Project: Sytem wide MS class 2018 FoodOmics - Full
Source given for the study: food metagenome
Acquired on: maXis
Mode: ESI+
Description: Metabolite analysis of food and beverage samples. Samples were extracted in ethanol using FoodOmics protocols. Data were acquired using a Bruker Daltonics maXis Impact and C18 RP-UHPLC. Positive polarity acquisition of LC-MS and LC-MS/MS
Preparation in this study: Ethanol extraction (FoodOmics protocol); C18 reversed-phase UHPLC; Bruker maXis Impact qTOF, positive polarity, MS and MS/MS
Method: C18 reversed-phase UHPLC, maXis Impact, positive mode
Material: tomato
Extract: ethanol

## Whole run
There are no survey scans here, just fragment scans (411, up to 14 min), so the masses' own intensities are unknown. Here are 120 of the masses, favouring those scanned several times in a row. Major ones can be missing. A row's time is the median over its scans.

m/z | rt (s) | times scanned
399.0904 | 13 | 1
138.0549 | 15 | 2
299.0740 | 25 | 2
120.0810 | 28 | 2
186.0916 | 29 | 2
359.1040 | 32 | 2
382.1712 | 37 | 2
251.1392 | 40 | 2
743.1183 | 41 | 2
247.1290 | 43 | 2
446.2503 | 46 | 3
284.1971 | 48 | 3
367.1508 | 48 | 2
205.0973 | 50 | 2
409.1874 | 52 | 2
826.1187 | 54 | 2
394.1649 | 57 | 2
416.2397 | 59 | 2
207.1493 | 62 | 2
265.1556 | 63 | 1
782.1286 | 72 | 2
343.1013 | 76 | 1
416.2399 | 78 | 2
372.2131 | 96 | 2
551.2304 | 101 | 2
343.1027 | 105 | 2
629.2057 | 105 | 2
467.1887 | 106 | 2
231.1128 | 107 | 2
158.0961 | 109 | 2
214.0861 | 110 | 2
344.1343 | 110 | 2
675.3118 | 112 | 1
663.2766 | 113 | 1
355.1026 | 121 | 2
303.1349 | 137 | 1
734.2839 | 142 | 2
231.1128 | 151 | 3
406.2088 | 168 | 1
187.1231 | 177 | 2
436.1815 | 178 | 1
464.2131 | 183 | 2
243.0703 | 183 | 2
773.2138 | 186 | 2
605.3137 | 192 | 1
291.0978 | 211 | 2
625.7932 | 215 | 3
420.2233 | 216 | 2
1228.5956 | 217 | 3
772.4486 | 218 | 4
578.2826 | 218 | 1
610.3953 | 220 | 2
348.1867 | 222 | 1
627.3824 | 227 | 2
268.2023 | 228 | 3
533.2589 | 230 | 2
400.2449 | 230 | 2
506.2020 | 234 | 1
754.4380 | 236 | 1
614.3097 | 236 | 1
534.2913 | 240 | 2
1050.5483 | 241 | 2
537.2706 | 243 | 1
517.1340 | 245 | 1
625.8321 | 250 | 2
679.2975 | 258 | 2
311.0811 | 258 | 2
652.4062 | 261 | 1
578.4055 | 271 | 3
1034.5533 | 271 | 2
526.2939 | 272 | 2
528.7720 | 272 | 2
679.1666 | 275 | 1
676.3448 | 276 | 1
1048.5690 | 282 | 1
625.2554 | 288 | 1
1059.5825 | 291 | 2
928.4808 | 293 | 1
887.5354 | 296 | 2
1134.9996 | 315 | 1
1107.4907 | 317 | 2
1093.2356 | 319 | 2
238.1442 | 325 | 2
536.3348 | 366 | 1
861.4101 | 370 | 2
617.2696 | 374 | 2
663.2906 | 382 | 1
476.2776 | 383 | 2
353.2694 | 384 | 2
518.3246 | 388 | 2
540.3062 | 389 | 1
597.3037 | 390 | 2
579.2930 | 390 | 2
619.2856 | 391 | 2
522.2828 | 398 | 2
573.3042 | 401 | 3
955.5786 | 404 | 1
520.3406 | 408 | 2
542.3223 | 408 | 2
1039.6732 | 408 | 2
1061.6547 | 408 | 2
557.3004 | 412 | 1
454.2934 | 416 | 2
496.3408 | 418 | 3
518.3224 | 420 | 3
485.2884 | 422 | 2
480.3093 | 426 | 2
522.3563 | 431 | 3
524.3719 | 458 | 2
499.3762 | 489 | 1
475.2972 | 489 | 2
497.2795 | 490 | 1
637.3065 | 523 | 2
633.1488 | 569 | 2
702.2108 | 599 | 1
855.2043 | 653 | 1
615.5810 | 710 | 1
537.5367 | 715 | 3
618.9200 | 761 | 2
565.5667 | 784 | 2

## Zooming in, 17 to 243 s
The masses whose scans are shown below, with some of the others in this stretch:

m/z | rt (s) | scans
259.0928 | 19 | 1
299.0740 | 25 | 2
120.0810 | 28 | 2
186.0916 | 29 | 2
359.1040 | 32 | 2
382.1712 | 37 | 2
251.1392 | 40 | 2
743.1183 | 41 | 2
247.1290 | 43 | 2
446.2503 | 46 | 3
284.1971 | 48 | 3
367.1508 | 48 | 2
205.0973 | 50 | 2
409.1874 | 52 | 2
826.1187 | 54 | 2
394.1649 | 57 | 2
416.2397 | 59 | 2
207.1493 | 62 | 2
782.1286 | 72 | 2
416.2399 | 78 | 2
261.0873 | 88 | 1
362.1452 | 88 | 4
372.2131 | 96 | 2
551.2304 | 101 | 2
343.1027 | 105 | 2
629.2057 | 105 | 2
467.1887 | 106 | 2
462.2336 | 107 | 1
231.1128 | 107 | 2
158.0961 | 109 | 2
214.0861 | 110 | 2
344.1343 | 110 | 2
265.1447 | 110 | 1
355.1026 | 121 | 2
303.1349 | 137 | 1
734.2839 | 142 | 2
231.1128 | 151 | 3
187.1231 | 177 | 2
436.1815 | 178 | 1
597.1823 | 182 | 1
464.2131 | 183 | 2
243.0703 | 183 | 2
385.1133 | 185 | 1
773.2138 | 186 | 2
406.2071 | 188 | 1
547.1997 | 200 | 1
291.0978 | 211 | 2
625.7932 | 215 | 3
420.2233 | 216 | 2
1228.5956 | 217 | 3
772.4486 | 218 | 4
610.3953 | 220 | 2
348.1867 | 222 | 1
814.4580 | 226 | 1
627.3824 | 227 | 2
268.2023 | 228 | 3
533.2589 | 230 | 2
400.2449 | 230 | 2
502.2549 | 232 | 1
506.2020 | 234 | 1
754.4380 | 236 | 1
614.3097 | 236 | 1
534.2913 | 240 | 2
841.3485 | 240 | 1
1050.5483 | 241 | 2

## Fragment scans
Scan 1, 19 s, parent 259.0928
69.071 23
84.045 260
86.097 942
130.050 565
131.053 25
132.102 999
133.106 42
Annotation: The ion is C10H15N2O6+.
Peak formulas, by exact mass: 84.045 = C4H6NO+; 86.097 = C5H12N+; 130.050 = C5H8NO3+

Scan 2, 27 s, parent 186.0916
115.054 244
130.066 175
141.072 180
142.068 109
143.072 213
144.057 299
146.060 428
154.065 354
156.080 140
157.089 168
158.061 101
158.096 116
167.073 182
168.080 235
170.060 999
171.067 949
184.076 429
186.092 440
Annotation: Precursor loses CO to 158.096, C2H4 to 158.061, CH4O to 154.065. By mass alone: 130.066 C9H8N+, 115.054 C9H7+.

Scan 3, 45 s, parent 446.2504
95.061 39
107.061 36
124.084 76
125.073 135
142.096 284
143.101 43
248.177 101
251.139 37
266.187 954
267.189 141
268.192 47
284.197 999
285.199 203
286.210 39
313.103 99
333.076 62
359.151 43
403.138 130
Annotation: Precursor loses C6H10O5 to 284.197, C6H12O6 to 266.187.

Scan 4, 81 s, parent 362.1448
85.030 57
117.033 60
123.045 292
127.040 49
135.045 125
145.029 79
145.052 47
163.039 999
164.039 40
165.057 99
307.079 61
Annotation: C15H24NO9+; most likely C15H20O9 as [M+NH4]+. No structure assigned.
Peak formulas, by exact mass: 117.033 = C8H5O+; 123.045 = C7H7O2+; 145.029 = C9H5O2+; 163.039 = C9H7O3+
Structure candidates for C15H20O9 [M+NH4]+, most likely first: O=C(C=Cc1ccc(O)c(O)c1)OCC(O)C(O)C(O)C(O)CO (in silico): 0.18; other: 0.82

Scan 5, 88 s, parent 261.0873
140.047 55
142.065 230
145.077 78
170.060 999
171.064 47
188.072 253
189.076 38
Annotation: Tentatively O=C(O)C1Cc2c([nH]c3ccccc23)C(C(=O)O)N1 (C13H12N2O4, [M+H]+).
Peak formulas, by exact mass: 142.065 = C10H8N+; 170.060 = C11H8NO+ loss of C2H5NO3; 188.072 = C11H10NO2+ loss of C2H3NO2
Structure candidates for C13H12N2O4 [M+H]+, most likely first: O=C(O)C1Cc2c([nH]c3ccccc23)C(C(=O)O)N1: 0.59; other: 0.41

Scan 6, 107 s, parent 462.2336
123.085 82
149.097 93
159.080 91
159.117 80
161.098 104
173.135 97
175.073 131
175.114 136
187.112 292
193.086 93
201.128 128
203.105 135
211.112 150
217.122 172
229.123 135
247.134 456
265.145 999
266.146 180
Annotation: C21H36NO10+; most likely C21H32O10 as [M+NH4]+. No structure assigned.

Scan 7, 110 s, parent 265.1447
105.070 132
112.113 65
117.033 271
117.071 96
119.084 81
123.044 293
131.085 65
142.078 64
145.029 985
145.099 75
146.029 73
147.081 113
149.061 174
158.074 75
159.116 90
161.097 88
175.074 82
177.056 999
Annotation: C15H21O4+; most likely C15H20O4 as [M+H]+. No structure assigned.
Peak formulas, by exact mass: 105.070 = C8H9+; 117.033 = C8H5O+; 123.044 = C7H7O2+; 145.029 = C9H5O2+; 147.081 = C10H11O+; 149.061 = C9H9O2+; 159.116 = C12H15+; 177.056 = C10H9O3+ loss of C5H12O

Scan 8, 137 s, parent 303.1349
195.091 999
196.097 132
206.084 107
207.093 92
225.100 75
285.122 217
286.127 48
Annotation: Tentatively Aspergillspin B, OCC(O)C(O)CC(O)c1nccc2c1[nH]c1ccccc12 (C16H18N2O4, [M+H]+).
Peak formulas, by exact mass: 195.091 = C13H11N2+; 206.084 = C14H10N2+•; 207.093 = C14H11N2+
Structure candidates for C16H18N2O4 [M+H]+, most likely first: Aspergillspin B, OCC(O)C(O)CC(O)c1nccc2c1[nH]c1ccccc12: 0.63; other: 0.37

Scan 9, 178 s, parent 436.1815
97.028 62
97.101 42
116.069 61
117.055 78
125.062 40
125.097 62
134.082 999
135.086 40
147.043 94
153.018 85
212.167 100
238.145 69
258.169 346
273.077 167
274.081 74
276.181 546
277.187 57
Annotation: Ion formula probably C18H30NO11+. This scan alone may not settle the call.
Peak formulas, by exact mass: 97.028 = C5H5O2+; 97.101 = C7H13+; 117.055 = C5H9O3+; 125.097 = C8H13O+; 153.018 = C7H5O4+; 258.169 = C13H24NO4+; 273.077 = C15H13O5+; 276.181 = C13H26NO5+

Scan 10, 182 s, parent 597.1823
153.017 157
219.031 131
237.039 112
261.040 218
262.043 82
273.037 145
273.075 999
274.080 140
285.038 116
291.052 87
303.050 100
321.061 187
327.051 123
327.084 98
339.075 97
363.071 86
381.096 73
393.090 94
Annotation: C27H33O15+; most likely C27H32O15 as [M+H]+. No structure assigned.
Peak formulas, by exact mass: 153.017 = C7H5O4+; 237.039 = C11H9O6+; 261.040 = C13H9O6+; 273.075 = C15H13O5+; 303.050 = C15H11O7+; 321.061 = C15H13O8+; 327.051 = C17H11O7+; 363.071 = C17H15O9+

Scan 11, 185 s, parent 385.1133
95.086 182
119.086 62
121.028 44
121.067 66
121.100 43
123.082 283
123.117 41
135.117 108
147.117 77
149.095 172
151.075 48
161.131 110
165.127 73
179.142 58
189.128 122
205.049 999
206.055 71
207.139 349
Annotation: Ion formula probably C17H21O10+.
Peak formulas, by exact mass: 95.086 = C7H11+; 119.086 = C9H11+; 121.028 = C7H5O2+; 123.082 = C8H11O+; 123.117 = C9H15+; 135.117 = C10H15+; 147.117 = C11H15+; 151.075 = C9H11O2+; 165.127 = C11H17O+; 189.128 = C13H17O+; 205.049 = C11H9O4+; 207.139 = C13H19O2+

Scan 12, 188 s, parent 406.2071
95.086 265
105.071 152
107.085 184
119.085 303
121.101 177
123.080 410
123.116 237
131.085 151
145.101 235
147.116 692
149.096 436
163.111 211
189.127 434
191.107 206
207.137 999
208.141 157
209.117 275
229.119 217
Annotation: C18H32NO9+; most likely C18H28O9 as [M+NH4]+. No structure assigned.
Peak formulas, by exact mass: 95.086 = C7H11+; 105.071 = C8H9+; 107.085 = C8H11+; 119.085 = C9H11+; 121.101 = C9H13+; 123.080 = C8H11O+; 131.085 = C10H11+; 145.101 = C11H13+; 147.116 = C11H15+; 149.096 = C10H13O+; 163.111 = C11H15O+; 189.127 = C13H17O+; 191.107 = C12H15O2+; 209.117 = C12H17O3+

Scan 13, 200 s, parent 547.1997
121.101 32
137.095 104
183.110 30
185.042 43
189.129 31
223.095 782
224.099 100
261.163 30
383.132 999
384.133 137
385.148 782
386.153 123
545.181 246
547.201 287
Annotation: Ion formula probably C22H36NaO14+.
Peak formulas, by exact mass: 137.095 = C7H14NaO+; 185.042 = C6H10NaO5+; 223.095 = C10H16NaO4+; 383.132 = C16H24NaO9+; 385.148 = C16H26NaO9+; 547.201 = C22H36NaO14+ precursor

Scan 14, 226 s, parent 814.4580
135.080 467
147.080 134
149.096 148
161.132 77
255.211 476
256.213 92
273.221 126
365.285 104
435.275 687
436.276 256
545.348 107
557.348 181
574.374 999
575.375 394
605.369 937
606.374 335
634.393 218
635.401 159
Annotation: Precursor loses C6H12O6 to 634.393. By mass alone: 149.096 C10H13O+, 135.080 C9H11O+.

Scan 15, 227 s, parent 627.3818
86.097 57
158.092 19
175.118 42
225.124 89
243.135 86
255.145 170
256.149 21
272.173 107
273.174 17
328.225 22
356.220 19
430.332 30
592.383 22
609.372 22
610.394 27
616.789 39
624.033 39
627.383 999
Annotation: C28H51N8O8+; most likely C28H50N8O8 as [M+H]+. No structure assigned.
Peak formulas, by exact mass: 86.097 = C5H12N+; 225.124 = C11H17N2O3+; 272.173 = C11H22N5O3+; 328.225 = C17H26N7+; 609.372 = C28H49N8O7+ loss of H2O; 627.383 = C28H51N8O8+ precursor

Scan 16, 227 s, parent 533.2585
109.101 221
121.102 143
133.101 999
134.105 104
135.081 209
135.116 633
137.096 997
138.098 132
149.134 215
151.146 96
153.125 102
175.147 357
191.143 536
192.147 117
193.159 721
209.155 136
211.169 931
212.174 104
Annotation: C25H41O12+; most likely C25H40O12 as [M+H]+. No structure assigned. Class: Fatty Acyls.
Peak formulas, by exact mass: 109.101 = C8H13+; 121.102 = C9H13+; 133.101 = C10H13+; 135.081 = C9H11O+; 135.116 = C10H15+; 137.096 = C9H13O+; 149.134 = C11H17+; 191.143 = C13H19O+; 193.159 = C13H21O+; 209.155 = C13H21O2+; 211.169 = C13H23O2+

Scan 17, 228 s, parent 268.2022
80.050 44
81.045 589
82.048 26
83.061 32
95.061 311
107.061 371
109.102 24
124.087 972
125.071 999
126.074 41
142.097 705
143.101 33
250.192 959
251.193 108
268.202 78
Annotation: Tentatively CCCCCCCC(=O)NC(CO)Cc1cnc[nH]1 (C14H25N3O2, [M+H]+). Class: Fatty Acyls.
Peak formulas, by exact mass: 80.050 = C5H6N+; 81.045 = C4H5N2+; 95.061 = C5H7N2+; 107.061 = C6H7N2+; 124.087 = C6H10N3+; 125.071 = C6H9N2O+; 142.097 = C6H12N3O+; 250.192 = C14H24N3O+ loss of H2O; 268.202 = C14H26N3O2+ precursor
Structure candidates for C14H25N3O2 [M+H]+, most likely first: CCCCCCCC(=O)NC(CO)Cc1cnc[nH]1: 0.64; other: 0.36

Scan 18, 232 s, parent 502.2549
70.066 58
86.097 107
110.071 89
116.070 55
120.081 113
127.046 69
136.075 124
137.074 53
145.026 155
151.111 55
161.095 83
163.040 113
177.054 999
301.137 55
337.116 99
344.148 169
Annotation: By mass alone: 120.081 C8H10N+, 116.070 C5H10NO2+.

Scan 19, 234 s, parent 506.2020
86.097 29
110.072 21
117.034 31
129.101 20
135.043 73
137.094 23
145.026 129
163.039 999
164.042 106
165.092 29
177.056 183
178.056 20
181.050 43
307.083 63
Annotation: [M+NH4]+ of C25H28O10; a weak lead is C=CCc1ccc(OC2OC(COC(=O)C=Cc3ccc(O)c(O)c3)C(O)C(O)C2O)c(OC)c1 or something close to it.
Peak formulas, by exact mass: 135.043 = C8H7O2+; 163.039 = C9H7O3+; 181.050 = C9H9O4+; 307.083 = C15H15O7+
Structure candidates for C25H28O10 [M+NH4]+, most likely first: C=CCc1ccc(OC2OC(COC(=O)C=Cc3ccc(O)c(O)c3)C(O)C(O)C2O)c(OC)c1: 0.40; other: 0.60

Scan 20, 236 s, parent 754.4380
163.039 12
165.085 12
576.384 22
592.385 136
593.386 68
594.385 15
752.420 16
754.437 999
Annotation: A weak lead: Hex2Cer 25:3;O2, C37H65NO13, [M+Na]+.
Peak formulas, by exact mass: 163.039 = C9H7O3+; 592.385 = C33H54NO8+; 754.437 = C37H65NNaO13+ precursor

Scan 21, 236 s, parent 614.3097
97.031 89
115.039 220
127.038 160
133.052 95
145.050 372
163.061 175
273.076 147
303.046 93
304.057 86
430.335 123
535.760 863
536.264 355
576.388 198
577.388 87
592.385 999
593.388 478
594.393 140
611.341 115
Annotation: Precursor loses C6H6 to 536.264. By mass alone: 145.050 C6H9O4+, 115.039 C5H7O3+.

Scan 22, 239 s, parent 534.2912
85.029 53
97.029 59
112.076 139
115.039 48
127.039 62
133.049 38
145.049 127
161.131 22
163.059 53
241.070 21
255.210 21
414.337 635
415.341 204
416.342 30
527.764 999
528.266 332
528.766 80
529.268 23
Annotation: Ion formula probably C25H44NO11+. Some main peaks are unassigned, so the spectrum may be mixed.

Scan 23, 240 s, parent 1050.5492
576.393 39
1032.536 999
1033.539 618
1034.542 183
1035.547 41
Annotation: Ion formula probably C50H84NO22+. This scan alone may not settle the call.
Peak formulas, by exact mass: 1032.536 = C50H82NO21+ loss of H2O
Structure candidates for C50H83NO22 [M+H]+, most likely first: Lycoperoside H, CC1CNC2C(C)C3C(CC4C5CCC6CC(OC7OC(CO)C(OC8OC(CO)C(O)C(OC9OCC(O)C(O)C9O)C8OC8OC(CO)C(O)C(O)C8O)C(O)C7O)CCC6(C)C5CCC43C)OC2(O)C1: 0.07; CC1CNC2(OC3CC4C5CCC6CC(OC7OC(CO)C(OC8OC(CO)C(O)C(OC9OCC(O)C(O)C9O)C8OC8OC(CO)C(O)C(O)C8O)C(O)C7O)CCC6(C)C5CCC4(C)C3C2C)C(O)C1 (in silico): 0.04; other: 0.89

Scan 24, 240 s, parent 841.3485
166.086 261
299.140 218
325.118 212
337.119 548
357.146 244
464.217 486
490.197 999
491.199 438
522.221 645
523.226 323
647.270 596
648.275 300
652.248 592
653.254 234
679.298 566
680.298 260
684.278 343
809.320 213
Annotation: [M+H]+ of C41H52N4O15; a weak lead is COC(=O)C1C(=O)c2c([nH]c(Cc3[nH]c(C=O)c(C)c3CCOC3OC(CO)C(O)C(O)C3O)c2C)C1c1[nH]c(CC2NC(=O)C(C(O)CO)=C2C)c(C)c1CCC(=O)O or something close to it.
Peak formulas, by exact mass: 166.086 = C9H12NO2+; 299.140 = C17H19N2O3+; 325.118 = C18H17N2O4+; 357.146 = C19H21N2O5+; 464.217 = C23H32N2O8+•; 490.197 = C27H28N3O6+; 522.221 = C25H34N2O10+•; 523.226 = C20H35N4O12+; 652.248 = C30H40N2O14+•; 679.298 = C35H43N4O10+; 680.298 = C39H42N3O8+

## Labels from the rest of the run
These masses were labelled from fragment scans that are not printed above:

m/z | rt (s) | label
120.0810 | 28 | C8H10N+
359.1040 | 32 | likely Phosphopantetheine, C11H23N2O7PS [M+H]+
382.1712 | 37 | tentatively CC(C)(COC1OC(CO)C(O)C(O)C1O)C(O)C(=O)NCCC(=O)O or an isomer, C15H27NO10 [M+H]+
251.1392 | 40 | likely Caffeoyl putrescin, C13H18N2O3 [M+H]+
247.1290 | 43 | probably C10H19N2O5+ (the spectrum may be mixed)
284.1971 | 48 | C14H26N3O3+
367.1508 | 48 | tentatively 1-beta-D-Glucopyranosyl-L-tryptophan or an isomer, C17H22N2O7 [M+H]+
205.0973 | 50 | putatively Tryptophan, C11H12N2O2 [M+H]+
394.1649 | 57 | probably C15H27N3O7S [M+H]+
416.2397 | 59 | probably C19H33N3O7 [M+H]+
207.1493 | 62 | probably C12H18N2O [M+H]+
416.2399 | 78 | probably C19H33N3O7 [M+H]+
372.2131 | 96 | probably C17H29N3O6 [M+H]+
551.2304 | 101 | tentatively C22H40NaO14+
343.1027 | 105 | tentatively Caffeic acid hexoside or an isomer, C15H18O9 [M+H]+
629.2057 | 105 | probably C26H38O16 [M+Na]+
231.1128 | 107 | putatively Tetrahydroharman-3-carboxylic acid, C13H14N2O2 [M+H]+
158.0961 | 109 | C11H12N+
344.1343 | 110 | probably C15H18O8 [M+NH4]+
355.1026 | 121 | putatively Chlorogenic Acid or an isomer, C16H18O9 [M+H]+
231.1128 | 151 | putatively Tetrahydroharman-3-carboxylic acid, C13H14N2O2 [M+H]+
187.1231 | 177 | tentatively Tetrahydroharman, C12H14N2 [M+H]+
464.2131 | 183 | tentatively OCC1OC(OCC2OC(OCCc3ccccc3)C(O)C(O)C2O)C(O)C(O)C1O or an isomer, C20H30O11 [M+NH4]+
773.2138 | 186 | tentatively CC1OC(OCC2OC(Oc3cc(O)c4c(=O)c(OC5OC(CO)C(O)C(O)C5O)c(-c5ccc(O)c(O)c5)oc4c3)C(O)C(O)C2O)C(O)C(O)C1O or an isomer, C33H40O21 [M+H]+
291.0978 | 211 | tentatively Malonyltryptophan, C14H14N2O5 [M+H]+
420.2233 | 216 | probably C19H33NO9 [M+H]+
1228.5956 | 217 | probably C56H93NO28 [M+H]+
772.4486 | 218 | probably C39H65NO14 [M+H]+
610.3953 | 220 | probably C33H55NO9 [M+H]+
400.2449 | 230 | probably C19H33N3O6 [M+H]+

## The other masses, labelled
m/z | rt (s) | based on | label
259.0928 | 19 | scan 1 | C10H15N2O6+
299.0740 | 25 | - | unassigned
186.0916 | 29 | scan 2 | unassigned
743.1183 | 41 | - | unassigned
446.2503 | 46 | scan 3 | unassigned
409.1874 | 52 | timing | probably [2M+H]+ of the molecule that gives 205.0973 (putatively Tryptophan)
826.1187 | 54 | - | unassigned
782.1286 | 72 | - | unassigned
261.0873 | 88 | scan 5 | tentatively O=C(O)C1Cc2c([nH]c3ccccc23)C(C(=O)O)N1, C13H12N2O4 [M+H]+
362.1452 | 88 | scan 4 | probably C15H20O9 [M+NH4]+
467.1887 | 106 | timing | probably [M+Na]+ of the molecule that gives 462.2336 (C21H32O10)
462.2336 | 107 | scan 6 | probably C21H32O10 [M+NH4]+
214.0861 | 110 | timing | probably [M+H-NH3]+ of the molecule that gives 231.1128 (putatively Tetrahydroharman-3-carboxylic acid)
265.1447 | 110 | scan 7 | probably C15H20O4 [M+H]+
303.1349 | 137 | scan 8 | tentatively Aspergillspin B, C16H18N2O4 [M+H]+
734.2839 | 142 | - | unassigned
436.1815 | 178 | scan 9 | tentatively C18H30NO11+
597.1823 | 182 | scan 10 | probably C27H32O15 [M+H]+
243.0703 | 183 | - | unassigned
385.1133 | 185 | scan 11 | tentatively C17H21O10+
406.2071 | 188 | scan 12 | probably C18H28O9 [M+NH4]+
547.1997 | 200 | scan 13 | tentatively C22H36NaO14+
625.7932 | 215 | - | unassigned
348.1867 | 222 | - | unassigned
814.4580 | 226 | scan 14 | unassigned
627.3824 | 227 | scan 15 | probably C28H50N8O8 [M+H]+
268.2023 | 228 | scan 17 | tentatively CCCCCCCC(=O)NC(CO)Cc1cnc[nH]1, C14H25N3O2 [M+H]+
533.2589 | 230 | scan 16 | probably C25H40O12 [M+H]+
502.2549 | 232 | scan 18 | unassigned
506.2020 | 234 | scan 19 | tentatively C=CCc1ccc(OC2OC(COC(=O)C=Cc3ccc(O)c(O)c3)C(O)C(O)C2O)c(OC)c1 or an isomer, C25H28O10 [M+NH4]+
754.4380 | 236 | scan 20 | tentatively Hex2Cer 25:3;O2, C37H65NO13 [M+Na]+
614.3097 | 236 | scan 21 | unassigned
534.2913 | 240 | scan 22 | tentatively C25H44NO11+ (the spectrum may be mixed)
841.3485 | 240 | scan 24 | tentatively COC(=O)C1C(=O)c2c([nH]c(Cc3[nH]c(C=O)c(C)c3CCOC3OC(CO)C(O)C(O)C3O)c2C)C1c1[nH]c(CC2NC(=O)C(C(O)CO)=C2C)c(C)c1CCC(=O)O or an isomer, C41H52N4O15 [M+H]+
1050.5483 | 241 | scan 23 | tentatively C50H84NO22+

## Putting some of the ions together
- At 50 s, 2 masses probably come from one molecule, putatively Tryptophan (C11H12N2O2): 205.0973 [M+H]+ and 409.1874 [2M+H]+.
- At 107 s, 2 masses probably come from one molecule, C21H32O10: 462.2336 [M+NH4]+ and 467.1887 [M+Na]+.
- At 107 s, 2 masses probably come from one molecule, putatively Tetrahydroharman-3-carboxylic acid (C13H14N2O2): 231.1128 [M+H]+ and 214.0861 [M+H-NH3]+.